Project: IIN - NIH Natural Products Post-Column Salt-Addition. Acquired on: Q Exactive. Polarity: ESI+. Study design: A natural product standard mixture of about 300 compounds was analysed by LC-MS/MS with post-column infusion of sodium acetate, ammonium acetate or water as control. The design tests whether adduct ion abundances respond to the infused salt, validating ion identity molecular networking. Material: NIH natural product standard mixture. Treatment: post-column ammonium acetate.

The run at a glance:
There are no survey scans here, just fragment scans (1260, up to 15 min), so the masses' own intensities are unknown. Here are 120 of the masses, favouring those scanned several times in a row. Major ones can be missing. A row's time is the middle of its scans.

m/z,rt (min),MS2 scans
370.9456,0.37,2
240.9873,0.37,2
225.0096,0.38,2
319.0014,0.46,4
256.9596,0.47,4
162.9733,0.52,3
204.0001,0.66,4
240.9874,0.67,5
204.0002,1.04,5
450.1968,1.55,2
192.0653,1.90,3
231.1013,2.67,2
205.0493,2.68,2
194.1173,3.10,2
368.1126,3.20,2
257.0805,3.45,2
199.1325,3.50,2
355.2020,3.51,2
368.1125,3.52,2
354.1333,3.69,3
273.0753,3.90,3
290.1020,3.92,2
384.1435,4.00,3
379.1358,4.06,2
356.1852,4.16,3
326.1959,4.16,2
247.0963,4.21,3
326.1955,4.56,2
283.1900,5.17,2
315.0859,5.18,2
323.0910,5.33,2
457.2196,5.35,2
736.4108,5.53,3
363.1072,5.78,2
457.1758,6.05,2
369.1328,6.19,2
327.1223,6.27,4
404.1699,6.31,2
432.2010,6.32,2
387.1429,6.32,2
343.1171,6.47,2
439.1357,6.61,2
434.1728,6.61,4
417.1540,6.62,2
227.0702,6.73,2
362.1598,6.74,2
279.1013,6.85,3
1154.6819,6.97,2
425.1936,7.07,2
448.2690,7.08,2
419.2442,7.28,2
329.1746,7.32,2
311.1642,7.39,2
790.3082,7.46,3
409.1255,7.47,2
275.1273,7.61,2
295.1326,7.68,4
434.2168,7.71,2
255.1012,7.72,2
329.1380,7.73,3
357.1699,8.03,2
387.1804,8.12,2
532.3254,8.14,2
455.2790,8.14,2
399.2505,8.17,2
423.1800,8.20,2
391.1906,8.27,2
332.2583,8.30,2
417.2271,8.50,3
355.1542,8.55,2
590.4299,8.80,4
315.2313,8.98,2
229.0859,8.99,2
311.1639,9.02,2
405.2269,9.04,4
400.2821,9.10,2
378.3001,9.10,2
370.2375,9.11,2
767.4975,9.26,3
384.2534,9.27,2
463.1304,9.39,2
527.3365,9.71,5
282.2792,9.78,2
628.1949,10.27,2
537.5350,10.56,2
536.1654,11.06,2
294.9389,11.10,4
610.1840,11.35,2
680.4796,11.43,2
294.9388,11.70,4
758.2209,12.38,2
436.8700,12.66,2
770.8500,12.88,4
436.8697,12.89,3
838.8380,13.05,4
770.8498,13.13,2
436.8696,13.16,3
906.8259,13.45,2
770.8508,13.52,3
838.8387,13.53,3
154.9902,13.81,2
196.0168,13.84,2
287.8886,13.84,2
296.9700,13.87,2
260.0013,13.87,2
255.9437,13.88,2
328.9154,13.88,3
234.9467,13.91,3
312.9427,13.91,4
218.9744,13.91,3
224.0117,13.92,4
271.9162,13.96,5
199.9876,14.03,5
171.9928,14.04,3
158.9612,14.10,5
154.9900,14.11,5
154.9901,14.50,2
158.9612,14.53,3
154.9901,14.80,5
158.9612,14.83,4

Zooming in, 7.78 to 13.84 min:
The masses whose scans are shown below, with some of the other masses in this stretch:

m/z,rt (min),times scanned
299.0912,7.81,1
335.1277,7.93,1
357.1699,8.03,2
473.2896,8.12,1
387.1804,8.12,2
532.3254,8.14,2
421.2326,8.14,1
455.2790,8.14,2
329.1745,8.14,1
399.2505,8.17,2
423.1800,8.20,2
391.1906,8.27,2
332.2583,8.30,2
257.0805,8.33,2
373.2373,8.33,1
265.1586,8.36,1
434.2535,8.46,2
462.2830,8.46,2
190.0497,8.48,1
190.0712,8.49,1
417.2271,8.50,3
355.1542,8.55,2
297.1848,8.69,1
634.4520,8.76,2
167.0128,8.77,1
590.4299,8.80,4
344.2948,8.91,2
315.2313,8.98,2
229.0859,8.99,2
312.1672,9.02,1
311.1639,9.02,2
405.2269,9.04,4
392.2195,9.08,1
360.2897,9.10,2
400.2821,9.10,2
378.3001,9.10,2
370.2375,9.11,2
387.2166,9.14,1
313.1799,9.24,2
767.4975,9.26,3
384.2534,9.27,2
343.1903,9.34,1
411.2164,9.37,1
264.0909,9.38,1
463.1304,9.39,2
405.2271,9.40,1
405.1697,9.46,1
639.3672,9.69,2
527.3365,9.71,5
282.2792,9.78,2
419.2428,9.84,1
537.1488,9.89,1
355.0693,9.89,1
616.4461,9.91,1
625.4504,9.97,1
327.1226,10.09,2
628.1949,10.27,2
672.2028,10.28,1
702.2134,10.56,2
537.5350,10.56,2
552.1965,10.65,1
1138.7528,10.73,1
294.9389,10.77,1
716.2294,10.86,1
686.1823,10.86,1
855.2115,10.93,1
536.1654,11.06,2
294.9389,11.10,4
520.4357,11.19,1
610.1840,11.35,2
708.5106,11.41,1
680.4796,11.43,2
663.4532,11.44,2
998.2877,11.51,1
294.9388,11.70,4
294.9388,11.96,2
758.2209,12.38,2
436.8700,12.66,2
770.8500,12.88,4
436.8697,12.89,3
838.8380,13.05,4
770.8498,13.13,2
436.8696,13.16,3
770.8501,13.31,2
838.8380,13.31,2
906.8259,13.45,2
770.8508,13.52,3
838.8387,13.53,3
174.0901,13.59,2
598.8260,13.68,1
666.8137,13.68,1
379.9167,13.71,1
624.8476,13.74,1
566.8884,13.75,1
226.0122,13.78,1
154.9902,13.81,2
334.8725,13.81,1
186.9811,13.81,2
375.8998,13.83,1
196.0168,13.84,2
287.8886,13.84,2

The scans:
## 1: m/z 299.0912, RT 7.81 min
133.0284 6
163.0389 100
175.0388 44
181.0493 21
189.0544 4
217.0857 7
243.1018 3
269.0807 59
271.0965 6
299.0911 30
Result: The ion is C17H15O5+. May be an in-source fragment.
Annotated peaks: 299.0911 C17H15O5+ (precursor); 271.0965 C16H15O4+ (CO lost); 269.0807 C16H13O4+ (CH2O lost); 217.0857 C13H13O3+ (C4H2O2 lost); 189.0544 C11H9O3+; 181.0493 C9H9O4+; 175.0388 C10H7O3+; 163.0389 C9H7O3+; 133.0284 C8H5O2+

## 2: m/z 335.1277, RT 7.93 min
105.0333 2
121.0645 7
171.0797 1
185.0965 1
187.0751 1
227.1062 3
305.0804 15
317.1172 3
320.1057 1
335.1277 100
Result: The ion is C21H19O4+.
Annotated peaks: 335.1277 C21H19O4+ (precursor); 317.1172 C21H17O3+ (H2O lost); 305.0804 C19H13O4+ (C2H6 lost); 227.1062 C15H15O2+; 187.0751 C12H11O2+; 185.0965 C13H13O+; 171.0797 C12H11O+; 121.0645 C8H9O+; 105.0333 C7H5O+

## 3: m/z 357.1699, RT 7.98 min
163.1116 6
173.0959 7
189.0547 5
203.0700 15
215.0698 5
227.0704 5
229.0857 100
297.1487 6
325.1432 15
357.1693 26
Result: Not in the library, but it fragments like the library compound (C=CC(C)(CC1CC(C)C(=O)O1)c1c(O)c2c(C)cccc2oc1=O) offset by +14.0157 = +CH2. 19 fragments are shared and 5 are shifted. Ion C21H25O5+, neutral C21H24O5. The link is tentative.
Annotated peaks: 357.1693 C21H25O5+ (precursor); 325.1432 C20H21O4+ (CH4O lost); 297.1487 C19H21O3+ (C2H4O2 lost); 229.0857 C14H13O3+; 227.0704 C14H11O3+; 215.0698 C13H11O3+; 203.0700 C12H11O3+; 189.0547 C11H9O3+; 173.0959 C12H13O+; 163.1116 C11H15O+

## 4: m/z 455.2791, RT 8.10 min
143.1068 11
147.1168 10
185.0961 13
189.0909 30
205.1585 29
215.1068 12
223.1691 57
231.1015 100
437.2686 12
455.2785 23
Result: The ion is C28H39O5+.
Annotated peaks: 455.2785 C28H39O5+ (precursor); 437.2686 C28H37O4+ (H2O lost); 231.1015 C14H15O3+; 223.1691 C14H23O2+; 215.1068 C14H15O2+; 205.1585 C14H21O+; 189.0909 C12H13O2+; 185.0961 C13H13O+; 147.1168 C11H15+; 143.1068 C8H15O2+

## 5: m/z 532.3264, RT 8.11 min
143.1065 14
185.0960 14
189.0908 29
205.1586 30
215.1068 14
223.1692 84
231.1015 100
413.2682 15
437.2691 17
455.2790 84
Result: Ion C30H46NO7+, likely [M+NH4]+ of C30H42O7; structure open.
Ranked candidates for C30H42O7 [M+NH4]+: Stemphone C, CC=C(C)C(OC(C)=O)C(C)C1=CC(=O)C2=C(OC3(C)CCC4OC(C(C)(C)O)CCC4(C)C3C2)C1=O 43%; Anhydrocochlioquinone A, CCC(C)C(OC(C)=O)C(C)C1=CC(=O)C2=C(OC3C(=C2)C2(C)CCC(C(C)(C)O)OC2CC3C)C1=O 6%; not listed 51%
Annotated peaks: 455.2790 C28H39O5+ (C2H7NO2 lost); 437.2691 C28H37O4+; 413.2682 C26H37O4+; 231.1015 C14H15O3+; 223.1692 C14H23O2+; 215.1068 C14H15O2+; 205.1586 C14H21O+; 189.0908 C12H13O2+; 185.0960 C13H13O+; 143.1065 C8H15O2+

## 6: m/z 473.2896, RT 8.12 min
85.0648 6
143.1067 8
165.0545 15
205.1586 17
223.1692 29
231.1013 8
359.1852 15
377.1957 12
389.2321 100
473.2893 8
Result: The ion is C28H41O6+.
Annotated peaks: 473.2893 C28H41O6+ (precursor); 389.2321 C23H33O5+ (C5H8O lost); 377.1957 C21H29O6+ (C7H12 lost); 359.1852 C21H27O5+; 231.1013 C14H15O3+; 223.1692 C14H23O2+; 205.1586 C14H21O+; 165.0545 C9H9O3+; 143.1067 C8H15O2+; 85.0648 C5H9O+

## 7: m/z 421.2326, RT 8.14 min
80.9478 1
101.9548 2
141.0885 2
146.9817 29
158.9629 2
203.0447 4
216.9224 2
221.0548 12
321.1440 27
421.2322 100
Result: Ion C18H39NaO7P+, likely [M+Na]+ of C18H39O7P; structure open. Likely class: Organic phosphoric acids and derivatives.
Ranked candidates for C18H39O7P [M+Na]+: Tri(butoxyethyl)phosphate, CCCCOCCOP(=O)(OCCOCCCC)OCCOCCCC 17%; not listed 83%
Annotated peaks: 421.2322 C18H39NaO7P+ (precursor); 321.1440 C12H27NaO6P+; 221.0548 C6H15NaO5P+; 203.0447 C6H13NaO4P+; 146.9817 C2H5NaO4P+; 141.0885 C6H14NaO2+

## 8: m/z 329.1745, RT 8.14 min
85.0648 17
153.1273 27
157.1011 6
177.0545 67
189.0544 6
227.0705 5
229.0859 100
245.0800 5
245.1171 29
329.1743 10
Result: The ion is C20H25O4+. Likely class: Coumarins and derivatives.
Annotated peaks: 329.1743 C20H25O4+ (precursor); 245.1171 C15H17O3+ (C5H8O lost); 245.0800 C14H13O4+ (C6H12 lost); 229.0859 C14H13O3+; 227.0705 C14H11O3+; 189.0544 C11H9O3+; 177.0545 C10H9O3+; 157.1011 C12H13+; 153.1273 C10H17O+; 85.0648 C5H9O+

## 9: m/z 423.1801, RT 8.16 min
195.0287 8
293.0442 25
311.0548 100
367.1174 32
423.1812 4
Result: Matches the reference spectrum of 8-prenylluteone. Formula C25H26O6, ion [M+H]+, structure c1cc(O)cc(O)c1-c1coc2c(CC=C(C)C)c(O)c(CC=C(C)C)c(O)c2c1=O. Class: Isoflavonoids.
Annotated peaks: 423.1812 C25H27O6+ (precursor); 367.1174 C21H19O6+ (C4H8 lost); 311.0548 C17H11O6+; 293.0442 C17H9O5+; 195.0287 C9H7O5+

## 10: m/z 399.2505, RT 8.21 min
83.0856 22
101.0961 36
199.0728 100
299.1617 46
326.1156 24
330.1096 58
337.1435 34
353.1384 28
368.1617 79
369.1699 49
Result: Comes out with scan 7, and the two masses fit one molecule, C18H39O7P, as [M+Na]+ there and [M+H]+ here. [M+H]+ of C18H39O7P; best candidate, uncertain: Tri(butoxyethyl)phosphate, CCCCOCCOP(=O)(OCCOCCCC)OCCOCCCC. Much of the strong signal is not assigned to this ion.

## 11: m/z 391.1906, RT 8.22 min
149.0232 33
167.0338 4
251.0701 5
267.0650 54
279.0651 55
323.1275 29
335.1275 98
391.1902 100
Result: Erysubin F, C25H26O4, [M+H]+, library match (level 2). SMILES CC(C)=CCc1cc(-c2coc3c(CC=C(C)C)c(O)ccc3c2=O)ccc1O. Compound class: Phenylpropanoids and polyketides > Isoflavonoids.
Annotated peaks: 391.1902 C25H27O4+ (precursor); 335.1275 C21H19O4+ (C4H8 lost); 323.1275 C20H19O4+ (C5H8 lost); 279.0651 C17H11O4+; 267.0650 C16H11O4+; 251.0701 C16H11O3+; 149.0232 C8H5O3+

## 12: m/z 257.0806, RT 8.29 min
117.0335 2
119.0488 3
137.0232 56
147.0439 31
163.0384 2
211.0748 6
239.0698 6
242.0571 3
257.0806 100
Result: isoliquiritigenin, C15H12O4, [M+H]+, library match (level 2). SMILES O=C(C=Cc1ccc(O)cc1)c1ccc(O)cc1O Ambiguous: Liquiritigenin (O=C1CC(c2ccc(O)cc2)Oc2cc(O)ccc21) fits too. Class: Linear 1,3-diarylpropanoids.
Annotated peaks: 257.0806 C15H13O4+ (precursor); 239.0698 C15H11O3+ (H2O lost); 211.0748 C14H11O2+ (CH2O2 lost); 163.0384 C9H7O3+ (C6H6O lost); 147.0439 C9H7O2+; 137.0232 C7H5O3+; 119.0488 C8H7O+; 117.0335 C8H5O+

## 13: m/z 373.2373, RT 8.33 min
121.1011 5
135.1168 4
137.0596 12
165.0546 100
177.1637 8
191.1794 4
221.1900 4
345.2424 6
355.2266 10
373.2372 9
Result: Putatively LL-Z1272.Episilon (C23H32O4, [M+H]+): CC(=CCc1c(O)cc(C)c(C=O)c1O)CCC1(C)C(C)CCC(=O)C1C. Class: Organic oxygen compounds > Organooxygen compounds.
Annotated peaks: 373.2372 C23H33O4+ (precursor); 355.2266 C23H31O3+ (H2O lost); 345.2424 C22H33O3+ (CO lost); 221.1900 C15H25O+; 191.1794 C14H23+; 177.1637 C13H21+; 165.0546 C9H9O3+; 137.0596 C8H9O2+; 135.1168 C10H15+; 121.1011 C9H13+

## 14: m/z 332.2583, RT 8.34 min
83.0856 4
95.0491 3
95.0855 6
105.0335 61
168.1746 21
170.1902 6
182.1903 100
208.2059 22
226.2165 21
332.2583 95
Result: The ion is C21H34NO2+.
Annotated peaks: 332.2583 C21H34NO2+ (precursor); 226.2165 C14H28NO+; 208.2059 C14H26N+; 182.1903 C12H24N+; 170.1902 C11H24N+; 168.1746 C11H22N+; 105.0335 C7H5O+; 95.0855 C7H11+

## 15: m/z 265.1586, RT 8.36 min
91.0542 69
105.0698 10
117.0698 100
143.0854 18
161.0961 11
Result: The ion is C19H21O+.
Ranked candidates: DAH-3-Keto-4-en, O=C(C=CCCc1ccccc1)CCc1ccccc1 as [M+H]+ 17%; 5-hydroxy-1,7-diphenylheptan-3-one, O=C(CCc1ccccc1)CC(O)CCc1ccccc1 as [M+H-H2O]+ 3%; not listed 80%
Annotated peaks: 161.0961 C11H13O+; 143.0854 C11H11+; 117.0698 C9H9+; 105.0698 C8H9+; 91.0542 C7H7+

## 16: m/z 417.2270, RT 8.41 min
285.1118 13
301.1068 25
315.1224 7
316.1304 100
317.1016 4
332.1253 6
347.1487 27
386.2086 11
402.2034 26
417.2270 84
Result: Putatively schisandrin A (C24H32O6, [M+H]+): COc1cc2c(c(OC)c1OC)-c1c(cc(OC)c(OC)c1OC)CC(C)C(C)C2. Compound class: Phenylpropanoids and polyketides > Tannins.
Annotated peaks: 417.2270 C24H33O6+ (precursor); 402.2034 C23H30O6+•; 386.2086 C23H30O5+•; 347.1487 C19H23O6+ (C5H10 lost); 317.1016 C17H17O6+; 316.1304 C18H20O5+•; 315.1224 C18H19O5+; 301.1068 C17H17O5+; 285.1118 C17H17O4+

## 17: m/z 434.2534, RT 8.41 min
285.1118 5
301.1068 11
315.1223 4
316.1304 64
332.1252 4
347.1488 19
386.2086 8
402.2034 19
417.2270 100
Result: Elutes with scan 16, and together they fit one molecule, C24H32O6, as [M+H]+ there and [M+NH4]+ here. Neutral formula C24H32O6 ([M+NH4]+); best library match schisandrin A, SMILES COc1cc2c(c(OC)c1OC)-c1c(cc(OC)c(OC)c1OC)CC(C)C(C)C2. (Phenylpropanoids and polyketides / Tannins).
Annotated peaks: 417.2270 C24H33O6+ (NH3 lost); 402.2034 C23H30O6+•; 347.1488 C19H23O6+ (C5H13N lost); 316.1304 C18H20O5+•

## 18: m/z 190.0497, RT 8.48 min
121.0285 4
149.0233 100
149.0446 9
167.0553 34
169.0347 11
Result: Tentative composition C10H8NO3+.
Annotated peaks: 149.0233 C8H5O3+ (C2H3N lost)

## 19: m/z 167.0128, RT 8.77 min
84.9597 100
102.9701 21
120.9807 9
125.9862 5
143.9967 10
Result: Likely inorganic or metal-containing ion.

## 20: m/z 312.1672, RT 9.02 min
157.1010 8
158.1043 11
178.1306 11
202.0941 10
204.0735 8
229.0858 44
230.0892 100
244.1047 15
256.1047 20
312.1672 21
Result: Tentative composition C20H23O3+. The selected precursor is its M+1 isotope peak.

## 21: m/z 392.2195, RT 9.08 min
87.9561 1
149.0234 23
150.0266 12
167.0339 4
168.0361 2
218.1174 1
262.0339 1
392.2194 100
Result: Ion C23H31NNaO3+, likely [M+Na]+ of C23H31NO3; structure open.
Ranked candidates for C23H31NO3 [M+Na]+: O=C(C=CC=CCCCCCCc1ccc2c(c1)OCO2)N1CCCCC1 24%; not listed 76%
Annotated peaks: 392.2194 C23H31NNaO3+ (precursor); 218.1174 C13H16NO2+; 167.0339 C9H6NNaO+•; 149.0234 C8H5O3+

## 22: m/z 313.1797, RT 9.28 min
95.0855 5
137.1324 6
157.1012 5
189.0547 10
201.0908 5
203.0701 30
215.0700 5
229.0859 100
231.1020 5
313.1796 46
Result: The ion is C20H25O3+.
Annotated peaks: 313.1796 C20H25O3+ (precursor); 231.1020 C14H15O3+ (C6H10 lost); 229.0859 C14H13O3+ (C6H12 lost); 215.0700 C13H11O3+ (C7H14 lost); 203.0701 C12H11O3+; 201.0908 C13H13O2+; 189.0547 C11H9O3+; 157.1012 C12H13+; 137.1324 C10H17+; 95.0855 C7H11+

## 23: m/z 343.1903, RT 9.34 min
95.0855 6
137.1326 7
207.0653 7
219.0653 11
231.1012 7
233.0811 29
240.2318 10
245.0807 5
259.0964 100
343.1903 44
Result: Ion C21H27O4+, likely [M+H]+ of C21H26O4; structure open.
Ranked candidates for C21H26O4 [M+H]+: COc1cc(C)c2c3c(c(=O)oc2c1)C(C)(CCC=C(C)C)C(C)O3 (in silico) 18%; C=CC(C)(CCC=C(C)C)c1c(OC)cc(OC)c2ccc(=O)oc12 (in silico) 3%; not listed 79%
Annotated peaks: 343.1903 C21H27O4+ (precursor); 259.0964 C15H15O4+ (C6H12 lost); 245.0807 C14H13O4+ (C7H14 lost); 233.0811 C13H13O4+; 231.1012 C14H15O3+; 219.0653 C12H11O4+; 207.0653 C11H11O4+; 137.1326 C10H17+; 95.0855 C7H11+

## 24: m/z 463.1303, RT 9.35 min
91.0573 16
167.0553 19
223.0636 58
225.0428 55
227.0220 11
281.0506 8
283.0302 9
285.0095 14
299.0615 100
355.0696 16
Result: Likely siloxane background ion.

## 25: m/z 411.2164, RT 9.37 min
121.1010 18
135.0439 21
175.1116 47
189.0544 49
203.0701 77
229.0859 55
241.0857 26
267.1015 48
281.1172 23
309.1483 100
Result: Tentative composition C25H31O5+.
Annotated peaks: 309.1483 C20H21O3+; 281.1172 C18H17O3+; 267.1015 C17H15O3+; 241.0857 C15H13O3+; 229.0859 C14H13O3+; 203.0701 C12H11O3+; 189.0544 C11H9O3+; 175.1116 C12H15O+; 135.0439 C8H7O2+; 121.1010 C9H13+

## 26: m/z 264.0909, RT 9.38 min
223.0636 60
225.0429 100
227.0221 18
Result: Likely siloxane background ion.

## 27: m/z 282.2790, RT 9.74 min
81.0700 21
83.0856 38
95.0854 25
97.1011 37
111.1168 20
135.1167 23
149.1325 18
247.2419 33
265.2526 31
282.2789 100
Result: C18H35NO, seen as [M+H]+: FA 18:1 amide. Class: fatty acid amide.
Annotated peaks: 282.2789 C18H36NO+ (precursor); 265.2526 C18H33O+ (NH3 lost); 247.2419 C18H31+ (H2O + NH3 lost); 149.1325 C11H17+; 135.1167 C10H15+; 111.1168 C8H15+; 97.1011 C7H13+; 95.0854 C7H11+; 83.0856 C6H11+; 81.0700 C6H9+

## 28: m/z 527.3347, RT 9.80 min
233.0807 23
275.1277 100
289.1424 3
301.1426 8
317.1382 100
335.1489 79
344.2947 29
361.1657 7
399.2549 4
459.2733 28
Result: Ion C32H47O6+, likely [M+H]+ of C32H46O6; structure open.
Ranked candidates for C32H46O6 [M+H]+: C=C(C)C(CC=C(C)C)CC1(CC=C(C)C)C(=O)C2=C(OC(C)C(C)C2=O)C(C(CCC)CC(=O)O)=C1O 45%; Inophylloidic acid, C=C(C)CCC1(CC2CC(C(=C)C)C2(C)C)C(=O)C(C(CCC)CC(=O)O)=C2OC(C)C(C)C(=O)C2=C1O 14%; C=C(C)CCC(CC1(CC=C(C)C)C(=O)C(C(CCC)CC(=O)O)=C(O)C2=C1OC(C)C(C)C2=O)C(=C)C 12%; not listed 29%
Annotated peaks: 459.2733 C27H39O6+ (C5H8 lost); 335.1489 C18H23O6+; 317.1382 C18H21O5+; 301.1426 C18H21O4+; 275.1277 C16H19O4+; 233.0807 C13H13O4+

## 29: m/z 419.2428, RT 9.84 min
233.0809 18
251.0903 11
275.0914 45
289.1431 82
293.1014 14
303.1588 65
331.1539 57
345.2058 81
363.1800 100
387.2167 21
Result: The ion is C24H35O6+. Likely class: Benzopyrans.
Annotated peaks: 387.2167 C23H31O5+ (CH4O lost); 363.1800 C20H27O6+ (C4H8 lost); 345.2058 C21H29O4+ (C3H6O2 lost); 331.1539 C19H23O5+ (C5H12O lost); 303.1588 C18H23O4+; 293.1014 C15H17O6+; 289.1431 C17H21O4+; 275.0914 C15H15O5+; 251.0903 C13H15O5+; 233.0809 C13H13O4+

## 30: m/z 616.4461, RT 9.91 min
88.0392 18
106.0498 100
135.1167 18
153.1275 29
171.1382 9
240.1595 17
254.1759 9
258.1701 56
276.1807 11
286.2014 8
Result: By mass alone: 171.1382 C10H19O2+, 153.1275 C10H17O+, 135.1167 C10H15+, 106.0498 C3H8NO3+, 88.0392 C3H6NO2+.

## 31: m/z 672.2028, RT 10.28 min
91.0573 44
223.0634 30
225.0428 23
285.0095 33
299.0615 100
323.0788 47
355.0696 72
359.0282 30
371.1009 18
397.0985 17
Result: Likely siloxane background ion.

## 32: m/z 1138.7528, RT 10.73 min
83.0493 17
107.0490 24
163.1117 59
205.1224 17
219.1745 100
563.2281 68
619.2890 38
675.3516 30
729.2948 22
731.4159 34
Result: Tentative composition C69H104NO12+.
Ranked candidates for C69H100O12 [M+NH4]+: CC(C)(C)c1cc(CCC(=O)OC(OC(=O)CCc2cc(C(C)(C)C)c(O)c(C(C)(C)C)c2)(OC(=O)CCc2cc(C(C)(C)C)c(O)c(C(C)(C)C)c2)OC(=O)CCc2cc(C(C)(C)C)c(O)c(C(C)(C)C)c2)cc(C(C)(C)C)c1O 11%; CC(C)(C)c1cc(CCC(=O)OCC(COC(=O)CCc2cc(C(C)(C)C)c(O)c(C(C)(C)C)c2)(COC(=O)CCc2cc(C(C)(C)C)c(O)c(C(C)(C)C)c2)COC(=O)CCc2cc(C(C)(C)C)c(O)c(C(C)(C)C)c2)ccc1O 9%; not listed 80%
Annotated peaks: 731.4159 C44H59O9+; 675.3516 C40H51O9+; 219.1745 C15H23O+; 205.1224 C13H17O2+; 163.1117 C11H15O+; 107.0490 C7H7O+; 83.0493 C5H7O+

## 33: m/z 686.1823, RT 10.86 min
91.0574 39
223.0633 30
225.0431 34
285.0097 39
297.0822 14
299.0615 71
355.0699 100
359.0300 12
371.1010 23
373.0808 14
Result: Likely siloxane background ion.

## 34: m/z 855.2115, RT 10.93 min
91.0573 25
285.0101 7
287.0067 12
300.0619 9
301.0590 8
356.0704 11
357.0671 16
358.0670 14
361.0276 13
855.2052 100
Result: Not annotated.

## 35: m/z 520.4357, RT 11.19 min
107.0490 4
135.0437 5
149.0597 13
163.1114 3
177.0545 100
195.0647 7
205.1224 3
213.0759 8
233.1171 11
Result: Ion C32H58NO4+, likely [M+NH4]+ of C32H54O4; structure open.
Annotated peaks: 233.1171 C14H17O3+; 195.0647 C10H11O4+; 177.0545 C10H9O3+; 149.0597 C9H9O2+; 135.0437 C8H7O2+; 107.0490 C7H7O+

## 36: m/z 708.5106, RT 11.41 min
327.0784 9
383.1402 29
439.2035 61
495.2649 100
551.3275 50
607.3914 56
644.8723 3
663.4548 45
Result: Formula candidates: C44H71NO4P+ 0.13.

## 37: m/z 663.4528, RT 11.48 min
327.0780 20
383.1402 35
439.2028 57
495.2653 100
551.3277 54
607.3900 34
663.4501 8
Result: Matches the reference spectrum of Tris(2,4-di-tert-butylphenyl)phosphate. Formula C42H63O4P, ion [M+H]+, structure CC(C)(C)c1ccc(OP(=O)(Oc2ccc(C(C)(C)C)cc2C(C)(C)C)Oc2ccc(C(C)(C)C)cc2C(C)(C)C)c(C(C)(C)C)c1. (Organic phosphoric acids and derivatives).
Annotated peaks: 663.4501 C42H64O4P+ (precursor); 607.3900 C38H56O4P+ (C4H8 lost); 551.3277 C34H48O4P+; 495.2653 C30H40O4P+; 439.2028 C26H32O4P+; 383.1402 C22H24O4P+

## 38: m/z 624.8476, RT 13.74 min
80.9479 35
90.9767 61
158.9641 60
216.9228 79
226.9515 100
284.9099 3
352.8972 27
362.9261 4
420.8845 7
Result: Likely inorganic or metal-containing ion.

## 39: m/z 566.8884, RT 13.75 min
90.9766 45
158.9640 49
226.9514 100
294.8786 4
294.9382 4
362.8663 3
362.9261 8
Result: Likely salt cluster ion.

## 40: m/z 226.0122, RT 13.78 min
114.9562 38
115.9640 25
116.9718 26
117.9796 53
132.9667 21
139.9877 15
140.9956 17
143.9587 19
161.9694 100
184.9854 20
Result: Likely inorganic or metal-containing ion.

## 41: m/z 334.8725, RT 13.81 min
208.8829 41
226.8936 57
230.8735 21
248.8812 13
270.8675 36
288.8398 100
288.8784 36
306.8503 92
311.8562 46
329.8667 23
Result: Likely inorganic or metal-containing ion.

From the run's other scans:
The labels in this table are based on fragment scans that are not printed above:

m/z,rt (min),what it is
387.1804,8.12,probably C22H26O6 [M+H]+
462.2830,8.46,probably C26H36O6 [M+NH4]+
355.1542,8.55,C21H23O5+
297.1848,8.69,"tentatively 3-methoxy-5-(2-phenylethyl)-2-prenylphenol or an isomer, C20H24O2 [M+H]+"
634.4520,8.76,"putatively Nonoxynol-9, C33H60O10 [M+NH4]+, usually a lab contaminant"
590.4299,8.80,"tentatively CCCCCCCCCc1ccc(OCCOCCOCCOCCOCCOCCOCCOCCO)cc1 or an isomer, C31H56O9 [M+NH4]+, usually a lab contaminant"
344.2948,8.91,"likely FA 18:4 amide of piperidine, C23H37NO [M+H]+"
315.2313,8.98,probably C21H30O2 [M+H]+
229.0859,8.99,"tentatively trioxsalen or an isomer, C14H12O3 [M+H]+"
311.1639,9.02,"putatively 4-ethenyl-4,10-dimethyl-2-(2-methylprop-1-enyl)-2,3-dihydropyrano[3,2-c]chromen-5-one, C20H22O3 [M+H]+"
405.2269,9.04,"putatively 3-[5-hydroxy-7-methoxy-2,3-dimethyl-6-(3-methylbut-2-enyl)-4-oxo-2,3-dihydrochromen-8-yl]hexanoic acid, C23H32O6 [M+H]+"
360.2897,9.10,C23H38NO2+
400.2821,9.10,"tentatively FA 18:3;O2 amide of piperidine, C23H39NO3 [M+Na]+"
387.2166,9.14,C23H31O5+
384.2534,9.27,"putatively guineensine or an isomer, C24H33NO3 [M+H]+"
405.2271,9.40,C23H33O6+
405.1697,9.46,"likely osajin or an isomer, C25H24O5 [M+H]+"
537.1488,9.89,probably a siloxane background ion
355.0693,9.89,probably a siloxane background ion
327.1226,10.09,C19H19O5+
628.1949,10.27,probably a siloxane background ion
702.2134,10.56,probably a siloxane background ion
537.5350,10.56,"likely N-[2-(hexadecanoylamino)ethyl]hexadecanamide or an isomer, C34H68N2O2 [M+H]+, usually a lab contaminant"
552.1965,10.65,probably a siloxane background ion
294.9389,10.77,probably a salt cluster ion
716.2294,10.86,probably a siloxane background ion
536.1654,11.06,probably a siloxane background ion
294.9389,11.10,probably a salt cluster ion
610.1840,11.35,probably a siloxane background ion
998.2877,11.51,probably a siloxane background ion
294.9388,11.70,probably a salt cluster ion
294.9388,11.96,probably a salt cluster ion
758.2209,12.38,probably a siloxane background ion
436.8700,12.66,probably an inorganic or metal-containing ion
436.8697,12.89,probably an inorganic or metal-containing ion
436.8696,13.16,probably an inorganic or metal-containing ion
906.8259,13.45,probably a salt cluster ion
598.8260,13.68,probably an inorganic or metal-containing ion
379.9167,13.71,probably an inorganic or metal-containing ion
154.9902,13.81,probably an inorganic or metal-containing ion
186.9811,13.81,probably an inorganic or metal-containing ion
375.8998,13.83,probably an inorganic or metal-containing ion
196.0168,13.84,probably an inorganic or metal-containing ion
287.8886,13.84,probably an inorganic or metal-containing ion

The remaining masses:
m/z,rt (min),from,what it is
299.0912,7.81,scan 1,C17H15O5+
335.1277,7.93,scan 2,C21H19O4+
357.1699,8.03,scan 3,C21H25O5+
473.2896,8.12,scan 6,C28H41O6+
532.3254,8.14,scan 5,probably C30H42O7 [M+NH4]+
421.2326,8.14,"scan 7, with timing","probably [M+Na]+ of the molecule that gives 399.2505 (tentatively Tri(butoxyethyl)phosphate), usually a lab contaminant"
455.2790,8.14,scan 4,C28H39O5+
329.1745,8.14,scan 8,C20H25O4+
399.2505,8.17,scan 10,"tentatively Tri(butoxyethyl)phosphate, C18H39O7P [M+H]+ (the spectrum may be mixed), usually a lab contaminant"
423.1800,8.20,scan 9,"putatively 8-prenylluteone, C25H26O6 [M+H]+"
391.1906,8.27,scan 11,"putatively Erysubin F, C25H26O4 [M+H]+"
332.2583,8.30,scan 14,C21H34NO2+
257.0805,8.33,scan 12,"putatively isoliquiritigenin or an isomer, C15H12O4 [M+H]+"
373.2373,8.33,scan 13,"putatively LL-Z1272.Episilon, C23H32O4 [M+H]+"
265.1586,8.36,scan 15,C19H21O+
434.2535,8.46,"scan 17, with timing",probably [M+NH4]+ of the molecule that gives 417.2271 (putatively schisandrin A)
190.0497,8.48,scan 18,tentatively C10H8NO3+
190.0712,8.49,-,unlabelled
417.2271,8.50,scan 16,"putatively schisandrin A, C24H32O6 [M+H]+"
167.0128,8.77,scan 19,probably an inorganic or metal-containing ion
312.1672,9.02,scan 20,perhaps an isotope peak of C20H23O3+
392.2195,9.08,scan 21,probably C23H31NO3 [M+Na]+
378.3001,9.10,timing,probably [M+H]+ of the molecule that gives 400.2821 (tentatively FA 18:3;O2 amide of piperidine)
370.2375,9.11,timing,probably [M+H]+ of the molecule that gives 392.2195 (C23H31NO3)
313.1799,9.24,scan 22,C20H25O3+
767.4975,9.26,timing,probably [2M+H]+ of the molecule that gives 384.2534 (putatively guineensine or an isomer)
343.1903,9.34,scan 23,probably C21H26O4 [M+H]+
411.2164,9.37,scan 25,tentatively C25H31O5+
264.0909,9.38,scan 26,probably a siloxane background ion
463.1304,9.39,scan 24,probably a siloxane background ion
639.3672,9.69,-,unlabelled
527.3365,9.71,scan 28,probably C32H46O6 [M+H]+
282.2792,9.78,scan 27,"putatively FA 18:1 amide, C18H35NO [M+H]+, usually a lab contaminant"
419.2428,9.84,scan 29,C24H35O6+
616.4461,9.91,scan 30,unlabelled
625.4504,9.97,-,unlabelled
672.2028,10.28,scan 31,probably a siloxane background ion
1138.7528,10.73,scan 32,tentatively C69H104NO12+
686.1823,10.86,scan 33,probably a siloxane background ion
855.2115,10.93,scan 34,unlabelled
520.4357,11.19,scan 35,probably C32H54O4 [M+NH4]+
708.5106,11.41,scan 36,unlabelled
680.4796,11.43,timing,"probably [M+NH4]+ of the molecule that gives 663.4532 (putatively Tris(2,4-di-tert-butylphenyl)phosphate), usually a lab contaminant"
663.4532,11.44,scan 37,"putatively Tris(2,4-di-tert-butylphenyl)phosphate, C42H63O4P [M+H]+, usually a lab contaminant"
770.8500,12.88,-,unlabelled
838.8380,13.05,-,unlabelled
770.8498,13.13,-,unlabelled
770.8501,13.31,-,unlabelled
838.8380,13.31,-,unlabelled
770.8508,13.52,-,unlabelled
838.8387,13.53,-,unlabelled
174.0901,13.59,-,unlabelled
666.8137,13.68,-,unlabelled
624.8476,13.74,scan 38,probably an inorganic or metal-containing ion
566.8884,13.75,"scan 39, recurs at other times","probably a salt cluster ion (perhaps background, or a peak's tail)"
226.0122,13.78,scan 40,probably an inorganic or metal-containing ion
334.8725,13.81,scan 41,probably an inorganic or metal-containing ion

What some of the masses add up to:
- At 8.17 min, 2 masses probably come from one molecule, tentatively Tri(butoxyethyl)phosphate (C18H39O7P), usually a lab contaminant: 399.2505 [M+H]+ and 421.2326 [M+Na]+.
- At 8.50 min, 2 masses probably come from one molecule, putatively schisandrin A (C24H32O6): 417.2271 [M+H]+ and 434.2535 [M+NH4]+.
- At 9.08 min, 2 masses probably come from one molecule, C23H31NO3: 392.2195 [M+Na]+ and 370.2375 [M+H]+.
- At 9.10 min, 2 masses probably come from one molecule, tentatively FA 18:3;O2 amide of piperidine (C23H39NO3): 400.2821 [M+Na]+ and 378.3001 [M+H]+.
- At 9.27 min, 2 masses probably come from one molecule, putatively guineensine or an isomer (C24H33NO3): 384.2534 [M+H]+ and 767.4975 [2M+H]+.
- At 11.44 min, 2 masses probably come from one molecule, putatively Tris(2,4-di-tert-butylphenyl)phosphate (C42H63O4P), usually a lab contaminant: 663.4532 [M+H]+ and 680.4796 [M+NH4]+.